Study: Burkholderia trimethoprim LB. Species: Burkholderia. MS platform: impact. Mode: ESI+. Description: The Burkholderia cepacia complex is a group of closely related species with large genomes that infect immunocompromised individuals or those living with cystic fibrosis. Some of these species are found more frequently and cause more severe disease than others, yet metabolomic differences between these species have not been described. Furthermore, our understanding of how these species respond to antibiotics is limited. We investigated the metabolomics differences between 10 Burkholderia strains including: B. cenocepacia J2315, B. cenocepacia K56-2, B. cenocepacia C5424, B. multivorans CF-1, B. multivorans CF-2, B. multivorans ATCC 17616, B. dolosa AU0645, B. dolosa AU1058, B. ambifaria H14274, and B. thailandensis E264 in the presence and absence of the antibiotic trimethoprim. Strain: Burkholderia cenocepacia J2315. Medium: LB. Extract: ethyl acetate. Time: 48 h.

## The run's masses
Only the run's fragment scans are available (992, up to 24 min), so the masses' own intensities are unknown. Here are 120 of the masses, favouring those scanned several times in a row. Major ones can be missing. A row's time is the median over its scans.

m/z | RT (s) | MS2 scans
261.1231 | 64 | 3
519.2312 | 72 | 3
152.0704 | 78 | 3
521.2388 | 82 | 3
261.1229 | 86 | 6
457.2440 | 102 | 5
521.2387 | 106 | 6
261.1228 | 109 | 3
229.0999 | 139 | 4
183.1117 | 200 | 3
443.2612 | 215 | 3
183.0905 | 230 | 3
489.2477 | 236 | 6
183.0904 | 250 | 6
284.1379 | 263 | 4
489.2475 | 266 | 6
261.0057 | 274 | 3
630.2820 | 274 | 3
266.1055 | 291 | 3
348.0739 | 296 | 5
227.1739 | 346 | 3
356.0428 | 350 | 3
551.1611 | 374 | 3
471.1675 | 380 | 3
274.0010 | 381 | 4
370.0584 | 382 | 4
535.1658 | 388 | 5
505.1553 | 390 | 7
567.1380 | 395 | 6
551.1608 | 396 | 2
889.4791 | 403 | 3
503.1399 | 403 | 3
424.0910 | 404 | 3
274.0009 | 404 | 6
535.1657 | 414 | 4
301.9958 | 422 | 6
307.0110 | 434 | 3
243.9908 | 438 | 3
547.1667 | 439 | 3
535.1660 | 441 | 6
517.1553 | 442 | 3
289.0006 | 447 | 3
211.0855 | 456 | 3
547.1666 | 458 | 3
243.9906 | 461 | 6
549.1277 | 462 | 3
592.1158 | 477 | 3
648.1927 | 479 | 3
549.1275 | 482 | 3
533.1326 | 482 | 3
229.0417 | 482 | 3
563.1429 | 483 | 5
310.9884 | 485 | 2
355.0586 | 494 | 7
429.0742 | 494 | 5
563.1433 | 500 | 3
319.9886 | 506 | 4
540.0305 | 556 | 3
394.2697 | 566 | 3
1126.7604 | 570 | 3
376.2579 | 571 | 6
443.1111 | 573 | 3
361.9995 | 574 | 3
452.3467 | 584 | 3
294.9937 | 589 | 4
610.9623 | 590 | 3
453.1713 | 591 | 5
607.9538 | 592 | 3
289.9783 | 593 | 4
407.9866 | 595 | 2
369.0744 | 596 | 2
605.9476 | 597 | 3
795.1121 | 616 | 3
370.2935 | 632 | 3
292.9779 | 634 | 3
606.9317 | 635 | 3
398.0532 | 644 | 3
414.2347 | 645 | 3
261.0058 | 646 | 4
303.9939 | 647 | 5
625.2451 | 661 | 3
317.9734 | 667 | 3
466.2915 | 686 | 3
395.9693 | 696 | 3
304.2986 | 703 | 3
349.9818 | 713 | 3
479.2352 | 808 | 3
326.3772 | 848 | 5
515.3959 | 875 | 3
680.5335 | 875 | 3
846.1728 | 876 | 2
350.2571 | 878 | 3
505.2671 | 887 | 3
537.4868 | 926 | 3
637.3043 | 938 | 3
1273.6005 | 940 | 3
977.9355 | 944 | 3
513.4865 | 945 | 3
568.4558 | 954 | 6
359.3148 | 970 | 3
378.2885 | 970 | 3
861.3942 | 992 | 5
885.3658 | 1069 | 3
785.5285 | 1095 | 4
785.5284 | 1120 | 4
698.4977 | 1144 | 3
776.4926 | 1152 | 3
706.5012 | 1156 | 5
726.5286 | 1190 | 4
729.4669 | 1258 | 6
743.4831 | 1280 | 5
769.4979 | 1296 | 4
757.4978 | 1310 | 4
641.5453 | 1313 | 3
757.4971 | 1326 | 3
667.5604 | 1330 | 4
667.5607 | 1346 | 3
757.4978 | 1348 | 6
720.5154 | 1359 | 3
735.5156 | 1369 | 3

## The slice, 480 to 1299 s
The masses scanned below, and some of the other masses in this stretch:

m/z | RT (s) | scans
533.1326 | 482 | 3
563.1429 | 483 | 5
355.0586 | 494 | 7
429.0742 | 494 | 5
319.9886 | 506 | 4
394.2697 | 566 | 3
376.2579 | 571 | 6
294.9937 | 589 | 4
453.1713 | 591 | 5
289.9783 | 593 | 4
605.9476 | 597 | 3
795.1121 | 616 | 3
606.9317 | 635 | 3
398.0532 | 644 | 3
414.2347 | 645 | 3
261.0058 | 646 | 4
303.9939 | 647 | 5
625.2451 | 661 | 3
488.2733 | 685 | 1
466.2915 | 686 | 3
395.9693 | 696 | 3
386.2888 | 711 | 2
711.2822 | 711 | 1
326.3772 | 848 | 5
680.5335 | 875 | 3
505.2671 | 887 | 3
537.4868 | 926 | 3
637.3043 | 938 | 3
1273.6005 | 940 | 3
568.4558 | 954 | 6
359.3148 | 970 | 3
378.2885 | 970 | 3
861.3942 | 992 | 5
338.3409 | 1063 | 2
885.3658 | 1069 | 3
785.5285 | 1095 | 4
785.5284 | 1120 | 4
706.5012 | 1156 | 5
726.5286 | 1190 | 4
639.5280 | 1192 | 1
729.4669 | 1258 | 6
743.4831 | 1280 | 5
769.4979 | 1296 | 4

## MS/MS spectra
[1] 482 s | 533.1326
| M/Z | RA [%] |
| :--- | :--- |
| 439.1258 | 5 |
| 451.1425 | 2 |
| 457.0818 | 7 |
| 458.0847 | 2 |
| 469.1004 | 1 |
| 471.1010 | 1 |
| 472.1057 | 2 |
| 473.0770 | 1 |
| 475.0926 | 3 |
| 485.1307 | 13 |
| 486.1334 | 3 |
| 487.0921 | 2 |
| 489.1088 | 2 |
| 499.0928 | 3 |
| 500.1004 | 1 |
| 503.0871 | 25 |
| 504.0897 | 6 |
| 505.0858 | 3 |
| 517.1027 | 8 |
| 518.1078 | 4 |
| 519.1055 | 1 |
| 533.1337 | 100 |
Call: Level 4: C24H18FN8O6+.
Peak formulas, by exact mass:
457.0818 C21H10FN8O4+ (loss of C3H8O2)
471.1010 C23H15N6O6+ (loss of CH3FN2)
473.0770 C21H10FN8O5+ (loss of C3H8O)
475.0926 C21H12FN8O5+ (loss of C3H6O)
487.0921 C22H12FN8O5+ (loss of C2H6O)
499.0928 C23H12FN8O5+
503.0871 C22H12FN8O6+ (loss of C2H6)
517.1027 C23H14FN8O6+ (loss of CH4)
533.1337 precursor

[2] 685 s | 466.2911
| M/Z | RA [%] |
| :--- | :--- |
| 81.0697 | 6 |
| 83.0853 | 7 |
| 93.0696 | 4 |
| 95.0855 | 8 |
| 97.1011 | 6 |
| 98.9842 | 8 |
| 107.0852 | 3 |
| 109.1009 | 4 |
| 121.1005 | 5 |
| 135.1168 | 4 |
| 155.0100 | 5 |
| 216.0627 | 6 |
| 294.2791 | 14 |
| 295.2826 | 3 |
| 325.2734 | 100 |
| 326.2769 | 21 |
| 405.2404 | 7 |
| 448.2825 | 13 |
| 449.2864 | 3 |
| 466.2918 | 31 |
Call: LPE 17:1, C22H44NO7P, [M+H]+; lysophosphatidylethanolamine by its class-specific fragments. Double-bond position and branching are not determined.
Peak formulas, by exact mass:
81.0697 C6H9+
83.0853 C6H11+
95.0855 C7H11+
97.1011 C7H13+
98.9842 H4O4P+
121.1005 C9H13+
135.1168 C10H15+
155.0100 C3H8O5P+
216.0627 C5H15NO6P+
294.2791 C19H36NO+ (loss of C3H9O6P)
325.2734 C20H37O3+ (loss of C2H8NO4P)
405.2404 C20H38O6P+ (loss of C2H7NO)
448.2825 C22H43NO6P+ (loss of H2O)
466.2918 precursor

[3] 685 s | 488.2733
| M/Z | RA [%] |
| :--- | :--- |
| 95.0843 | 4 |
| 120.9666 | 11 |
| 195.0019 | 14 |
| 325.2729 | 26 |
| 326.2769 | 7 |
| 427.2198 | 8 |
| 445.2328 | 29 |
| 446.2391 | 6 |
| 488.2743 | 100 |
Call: Elutes with scan 2, and the two masses fit one molecule, C22H44NO7P, as [M+H]+ there and [M+Na]+ here. So this ion is probably C22H44NNaO7P+.
Peak formulas, by exact mass:
95.0843 C7H11+
195.0019 C3H9NaO6P+
325.2729 C20H37O3+ (loss of C2H7NNaO4P)
427.2198 C20H37NaO6P+ (loss of C2H7NO)
445.2328 C20H39NaO7P+ (loss of C2H5N)
488.2743 precursor

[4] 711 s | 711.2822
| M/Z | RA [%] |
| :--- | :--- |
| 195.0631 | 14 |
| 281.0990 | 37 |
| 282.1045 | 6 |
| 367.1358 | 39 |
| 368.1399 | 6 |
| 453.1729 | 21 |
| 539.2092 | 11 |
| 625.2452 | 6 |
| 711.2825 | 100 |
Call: Ion formula C32H48NaO16+; adduct and structure open. (p = 0.99).
Peak formulas, by exact mass:
195.0631 C8H12NaO4+
281.0990 C12H18NaO6+
711.2825 precursor

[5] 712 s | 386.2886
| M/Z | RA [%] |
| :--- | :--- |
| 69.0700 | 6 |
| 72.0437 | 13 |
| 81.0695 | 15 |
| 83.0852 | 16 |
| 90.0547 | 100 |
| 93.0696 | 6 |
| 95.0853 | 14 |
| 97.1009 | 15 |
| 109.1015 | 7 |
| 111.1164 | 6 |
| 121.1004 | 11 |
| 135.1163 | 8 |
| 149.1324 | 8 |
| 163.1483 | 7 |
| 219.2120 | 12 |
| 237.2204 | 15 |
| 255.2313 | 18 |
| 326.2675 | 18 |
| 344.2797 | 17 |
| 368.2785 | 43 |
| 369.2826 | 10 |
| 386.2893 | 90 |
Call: Likely formula C21H39NO5 ([M+H]+, ion C21H40NO5+). (p = 0.98).
Peak formulas, by exact mass:
69.0700 C5H9+
72.0437 C3H6NO+
81.0695 C6H9+
83.0852 C6H11+
90.0547 C3H8NO2+
93.0696 C7H9+
95.0853 C7H11+
97.1009 C7H13+
109.1015 C8H13+
111.1164 C8H15+
121.1004 C9H13+
135.1163 C10H15+
149.1324 C11H17+
163.1483 C12H19+
237.2204 C16H29O+ (loss of C5H11NO4)
255.2313 C16H31O2+ (loss of C5H9NO3)
326.2675 C19H36NO3+ (loss of C2H4O2)
344.2797 C19H38NO4+ (loss of C2H2O)
368.2785 C21H38NO4+ (loss of H2O)
386.2893 precursor

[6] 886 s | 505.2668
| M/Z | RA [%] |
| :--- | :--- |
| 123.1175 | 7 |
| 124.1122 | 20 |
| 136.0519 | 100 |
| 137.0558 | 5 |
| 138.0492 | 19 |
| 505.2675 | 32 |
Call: Fragments with one fitting formula: 124.1122 C8H14N+, 123.1175 C9H15+.

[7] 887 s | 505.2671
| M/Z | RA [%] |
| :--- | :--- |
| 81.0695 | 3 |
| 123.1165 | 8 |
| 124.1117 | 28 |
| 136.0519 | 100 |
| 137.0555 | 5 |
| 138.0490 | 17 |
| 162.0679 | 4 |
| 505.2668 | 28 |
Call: Fragments with one fitting formula: 124.1117 C8H14N+, 123.1165 C9H15+.

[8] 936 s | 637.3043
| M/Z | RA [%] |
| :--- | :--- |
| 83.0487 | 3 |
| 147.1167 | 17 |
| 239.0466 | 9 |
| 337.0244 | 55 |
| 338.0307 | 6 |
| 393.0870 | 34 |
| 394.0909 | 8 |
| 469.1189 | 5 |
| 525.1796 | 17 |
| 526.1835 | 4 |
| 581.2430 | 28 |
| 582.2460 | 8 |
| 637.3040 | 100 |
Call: Best ion formula, uncertain: C33H51O8P2+. (p = 0.58).
Possible structures for C33H50O8P2 [M+H]+ (probability):
CC(C)(C)c1ccc(OP2(=O)OCC3(CO2)COP(=O)(Oc2ccc(C(C)(C)C)cc2C(C)(C)C)OC3)c(C(C)(C)C)c1 0.47
none of these 0.53
Peak formulas, by exact mass:
83.0487 C5H7O+
147.1167 C11H15+
239.0466 C11H12O4P+
393.0870 C15H23O8P2+
469.1189 C21H27O8P2+ (loss of C12H24)
525.1796 C25H35O8P2+ (loss of C8H16)
581.2430 C29H43O8P2+ (loss of C4H8)
637.3040 precursor

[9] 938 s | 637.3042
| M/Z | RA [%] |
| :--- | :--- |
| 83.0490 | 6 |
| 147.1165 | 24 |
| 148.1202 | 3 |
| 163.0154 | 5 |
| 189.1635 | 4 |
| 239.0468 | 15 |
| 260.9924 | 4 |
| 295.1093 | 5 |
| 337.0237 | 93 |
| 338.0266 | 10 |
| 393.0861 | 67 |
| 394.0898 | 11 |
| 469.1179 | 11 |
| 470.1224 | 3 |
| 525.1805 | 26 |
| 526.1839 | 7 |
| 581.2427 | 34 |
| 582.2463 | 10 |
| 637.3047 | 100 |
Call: Best ion formula, uncertain: C33H51O8P2+. (p = 0.58).
Possible structures for C33H50O8P2 [M+H]+ (probability):
CC(C)(C)c1ccc(OP2(=O)OCC3(CO2)COP(=O)(Oc2ccc(C(C)(C)C)cc2C(C)(C)C)OC3)c(C(C)(C)C)c1 0.47
none of these 0.53
Peak formulas, by exact mass:
83.0490 C5H7O+
147.1165 C11H15+
163.0154 C5H8O4P+
189.1635 C14H21+
239.0468 C11H12O4P+
393.0861 C15H23O8P2+
469.1179 C21H27O8P2+ (loss of C12H24)
525.1805 C25H35O8P2+ (loss of C8H16)
581.2427 C29H43O8P2+ (loss of C4H8)
637.3047 precursor

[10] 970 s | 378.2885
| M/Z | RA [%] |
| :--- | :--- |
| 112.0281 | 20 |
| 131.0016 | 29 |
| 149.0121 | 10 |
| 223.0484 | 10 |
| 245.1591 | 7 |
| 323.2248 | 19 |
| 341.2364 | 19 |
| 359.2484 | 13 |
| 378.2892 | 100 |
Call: Best ion formula, uncertain: C23H41NOP+. Possibly formed in the source. Much of the strong signal is not assigned to this ion.

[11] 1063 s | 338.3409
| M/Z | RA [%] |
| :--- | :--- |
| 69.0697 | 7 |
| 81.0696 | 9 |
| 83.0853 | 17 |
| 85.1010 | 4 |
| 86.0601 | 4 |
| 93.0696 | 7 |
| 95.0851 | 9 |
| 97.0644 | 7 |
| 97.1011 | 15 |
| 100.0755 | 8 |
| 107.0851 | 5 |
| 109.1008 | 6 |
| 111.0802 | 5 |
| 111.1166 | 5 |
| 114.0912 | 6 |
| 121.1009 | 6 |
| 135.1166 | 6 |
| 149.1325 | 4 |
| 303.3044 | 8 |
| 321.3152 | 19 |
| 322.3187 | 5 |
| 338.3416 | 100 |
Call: Ion formula C22H44NO+; adduct and structure open. (p = 1.00). Likely class: Fatty Acyls.
Peak formulas, by exact mass:
69.0697 C5H9+
81.0696 C6H9+
83.0853 C6H11+
85.1010 C6H13+
86.0601 C4H8NO+
93.0696 C7H9+
95.0851 C7H11+
97.0644 C6H9O+
97.1011 C7H13+
100.0755 C5H10NO+
107.0851 C8H11+
109.1008 C8H13+
111.0802 C7H11O+
111.1166 C8H15+
114.0912 C6H12NO+
121.1009 C9H13+
135.1166 C10H15+
149.1325 C11H17+
303.3044 C22H39+ (loss of H2O + NH3)
321.3152 C22H41O+ (loss of NH3)
338.3416 precursor

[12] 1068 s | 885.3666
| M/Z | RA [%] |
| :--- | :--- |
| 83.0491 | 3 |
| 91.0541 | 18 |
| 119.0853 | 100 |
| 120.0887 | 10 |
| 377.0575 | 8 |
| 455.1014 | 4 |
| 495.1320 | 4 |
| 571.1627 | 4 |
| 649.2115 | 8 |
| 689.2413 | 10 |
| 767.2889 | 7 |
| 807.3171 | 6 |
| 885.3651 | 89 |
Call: Best ion formula, uncertain: C53H59O8P2+. A better scan would help confirm this. (p = 0.71).
Possible structures for C53H58O8P2 [M+H]+ (probability):
CC(C)(c1ccccc1)c1ccc(OP2(=O)OCC3(CO2)COP(=O)(Oc2ccc(C(C)(C)c4ccccc4)cc2C(C)(C)c2ccccc2)OC3)c(C(C)(C)c2ccccc2)c1 0.36
none of these 0.64
Peak formulas, by exact mass:
91.0541 C7H7+
119.0853 C9H11+
807.3171 C47H53O8P2+ (loss of C6H6)
885.3651 precursor

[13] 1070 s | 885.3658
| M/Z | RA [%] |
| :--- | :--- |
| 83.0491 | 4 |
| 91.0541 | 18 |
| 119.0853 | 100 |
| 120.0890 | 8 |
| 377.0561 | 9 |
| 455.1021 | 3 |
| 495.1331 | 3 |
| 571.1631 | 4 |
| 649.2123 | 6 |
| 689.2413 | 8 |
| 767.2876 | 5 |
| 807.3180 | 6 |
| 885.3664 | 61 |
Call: Tentatively CC(C)(c1ccccc1)c1ccc(OP2(=O)OCC3(CO2)COP(=O)(Oc2ccc(C(C)(C)c4ccccc4)cc2C(C)(C)c2ccccc2)OC3)c(C(C)(C)c2ccccc2)c1 (C53H58O8P2, [M+H]+). A better scan would help confirm this. (p = 0.52).
Possible structures for C53H58O8P2 [M+H]+ (probability):
CC(C)(c1ccccc1)c1ccc(OP2(=O)OCC3(CO2)COP(=O)(Oc2ccc(C(C)(C)c4ccccc4)cc2C(C)(C)c2ccccc2)OC3)c(C(C)(C)c2ccccc2)c1 0.52
none of these 0.48
Peak formulas, by exact mass:
91.0541 C7H7+
119.0853 C9H11+
807.3180 C47H53O8P2+ (loss of C6H6)
885.3664 precursor

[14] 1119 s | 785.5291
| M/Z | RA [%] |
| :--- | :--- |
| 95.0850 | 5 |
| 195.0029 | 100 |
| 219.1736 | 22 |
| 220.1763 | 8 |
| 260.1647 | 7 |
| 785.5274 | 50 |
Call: Best ion formula, uncertain: C41H79NaO10P+.
Peak formulas, by exact mass:
95.0850 C7H11+
195.0029 C3H9NaO6P+
219.1736 C15H23O+
785.5274 precursor

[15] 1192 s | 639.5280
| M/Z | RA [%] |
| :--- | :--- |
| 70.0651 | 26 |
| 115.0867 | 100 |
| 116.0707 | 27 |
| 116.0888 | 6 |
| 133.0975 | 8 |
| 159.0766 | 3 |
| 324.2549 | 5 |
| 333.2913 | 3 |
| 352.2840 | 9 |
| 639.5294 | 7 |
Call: Likely formula C37H70N2O6 ([M+H]+, ion C37H71N2O6+). (p = 0.91). Likely class: Carboxylic acids and derivatives.
Peak formulas, by exact mass:
70.0651 C4H8N+
115.0867 C5H11N2O+
116.0707 C5H10NO2+
133.0975 C5H13N2O2+
352.2840 C21H38NO3+
639.5294 precursor

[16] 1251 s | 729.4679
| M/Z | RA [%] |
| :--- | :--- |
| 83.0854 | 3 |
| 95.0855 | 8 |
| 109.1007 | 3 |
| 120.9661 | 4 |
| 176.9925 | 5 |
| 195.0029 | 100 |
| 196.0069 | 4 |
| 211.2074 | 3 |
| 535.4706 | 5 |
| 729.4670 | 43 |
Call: Likely formula C37H71O10P ([M+Na]+, ion C37H71NaO10P+). (p = 0.98). Likely class: Glycerophospholipids.
Peak formulas, by exact mass:
95.0855 C7H11+
176.9925 C3H7NaO5P+
195.0029 C3H9NaO6P+
729.4670 precursor

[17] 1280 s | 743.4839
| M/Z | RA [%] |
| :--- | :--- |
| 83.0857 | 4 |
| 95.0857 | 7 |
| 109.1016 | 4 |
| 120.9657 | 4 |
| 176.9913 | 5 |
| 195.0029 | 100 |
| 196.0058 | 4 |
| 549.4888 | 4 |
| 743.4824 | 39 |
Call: Likely formula C38H73O10P ([M+Na]+, ion C38H73NaO10P+). (p = 0.97). Likely class: Glycerophospholipids.
Peak formulas, by exact mass:
95.0857 C7H11+
176.9913 C3H7NaO5P+
195.0029 C3H9NaO6P+
743.4824 precursor

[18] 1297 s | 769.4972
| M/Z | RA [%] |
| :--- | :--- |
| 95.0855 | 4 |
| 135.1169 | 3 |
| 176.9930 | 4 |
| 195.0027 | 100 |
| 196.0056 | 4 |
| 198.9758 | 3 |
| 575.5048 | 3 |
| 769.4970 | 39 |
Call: Likely formula C40H75O10P ([M+Na]+, ion C40H75NaO10P+). (p = 0.96). Likely class: Glycerophospholipids.
Peak formulas, by exact mass:
195.0027 C3H9NaO6P+
769.4970 precursor

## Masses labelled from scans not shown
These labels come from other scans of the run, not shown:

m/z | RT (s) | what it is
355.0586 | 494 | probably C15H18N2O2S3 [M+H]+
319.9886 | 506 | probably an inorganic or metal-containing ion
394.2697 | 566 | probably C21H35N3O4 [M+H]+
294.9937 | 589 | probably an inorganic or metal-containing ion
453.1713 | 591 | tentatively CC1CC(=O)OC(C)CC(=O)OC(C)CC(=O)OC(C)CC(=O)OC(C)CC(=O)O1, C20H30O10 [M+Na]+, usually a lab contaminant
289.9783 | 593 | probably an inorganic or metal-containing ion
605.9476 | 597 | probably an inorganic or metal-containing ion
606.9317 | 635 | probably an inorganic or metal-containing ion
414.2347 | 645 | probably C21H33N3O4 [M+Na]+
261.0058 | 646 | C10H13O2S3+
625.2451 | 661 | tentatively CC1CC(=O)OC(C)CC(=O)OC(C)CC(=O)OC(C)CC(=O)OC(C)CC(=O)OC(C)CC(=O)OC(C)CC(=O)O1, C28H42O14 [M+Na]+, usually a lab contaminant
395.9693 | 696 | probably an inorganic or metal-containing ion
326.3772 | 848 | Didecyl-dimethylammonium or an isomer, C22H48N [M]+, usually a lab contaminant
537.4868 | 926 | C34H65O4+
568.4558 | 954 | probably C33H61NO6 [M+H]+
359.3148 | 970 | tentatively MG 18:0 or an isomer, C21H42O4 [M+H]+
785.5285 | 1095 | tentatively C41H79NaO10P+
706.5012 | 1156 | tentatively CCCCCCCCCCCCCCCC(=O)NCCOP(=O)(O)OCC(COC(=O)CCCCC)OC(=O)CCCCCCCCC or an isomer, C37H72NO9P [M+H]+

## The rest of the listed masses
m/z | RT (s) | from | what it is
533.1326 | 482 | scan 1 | C24H18FN8O6+
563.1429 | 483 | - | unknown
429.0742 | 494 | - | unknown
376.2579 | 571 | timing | probably [M+H-H2O]+ of the molecule that gives 394.2697 (C21H35N3O4)
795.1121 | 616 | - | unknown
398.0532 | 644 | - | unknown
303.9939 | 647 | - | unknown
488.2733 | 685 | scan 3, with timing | probably [M+Na]+ of the molecule that gives 466.2915 (LPE 17:1)
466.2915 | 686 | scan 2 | LPE 17:1, C22H44NO7P [M+H]+
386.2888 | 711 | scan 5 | probably C21H39NO5 [M+H]+
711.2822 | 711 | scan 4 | C32H48NaO16+
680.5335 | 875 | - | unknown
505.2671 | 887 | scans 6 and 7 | unknown
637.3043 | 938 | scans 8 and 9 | tentatively C33H51O8P2+
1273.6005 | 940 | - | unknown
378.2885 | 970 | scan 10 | tentatively C23H41NOP+ (the spectrum may be mixed)
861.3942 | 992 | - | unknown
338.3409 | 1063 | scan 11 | C22H44NO+
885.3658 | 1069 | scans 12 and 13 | tentatively CC(C)(c1ccccc1)c1ccc(OP2(=O)OCC3(CO2)COP(=O)(Oc2ccc(C(C)(C)c4ccccc4)cc2C(C)(C)c2ccccc2)OC3)c(C(C)(C)c2ccccc2)c1, C53H58O8P2 [M+H]+, usually a lab contaminant
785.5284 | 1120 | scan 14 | tentatively C41H79NaO10P+
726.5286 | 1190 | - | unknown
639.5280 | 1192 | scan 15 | probably C37H70N2O6 [M+H]+
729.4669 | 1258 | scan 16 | probably C37H71O10P [M+Na]+
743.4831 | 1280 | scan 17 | probably C38H73O10P [M+Na]+
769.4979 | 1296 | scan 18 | probably C40H75O10P [M+Na]+

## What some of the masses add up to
- At 566 s, 2 masses probably come from one molecule, C21H35N3O4: 394.2697 [M+H]+ and 376.2579 [M+H-H2O]+.
- At 686 s, 2 masses probably come from one molecule, LPE 17:1 (C22H44NO7P): 466.2915 [M+H]+ and 488.2733 [M+Na]+.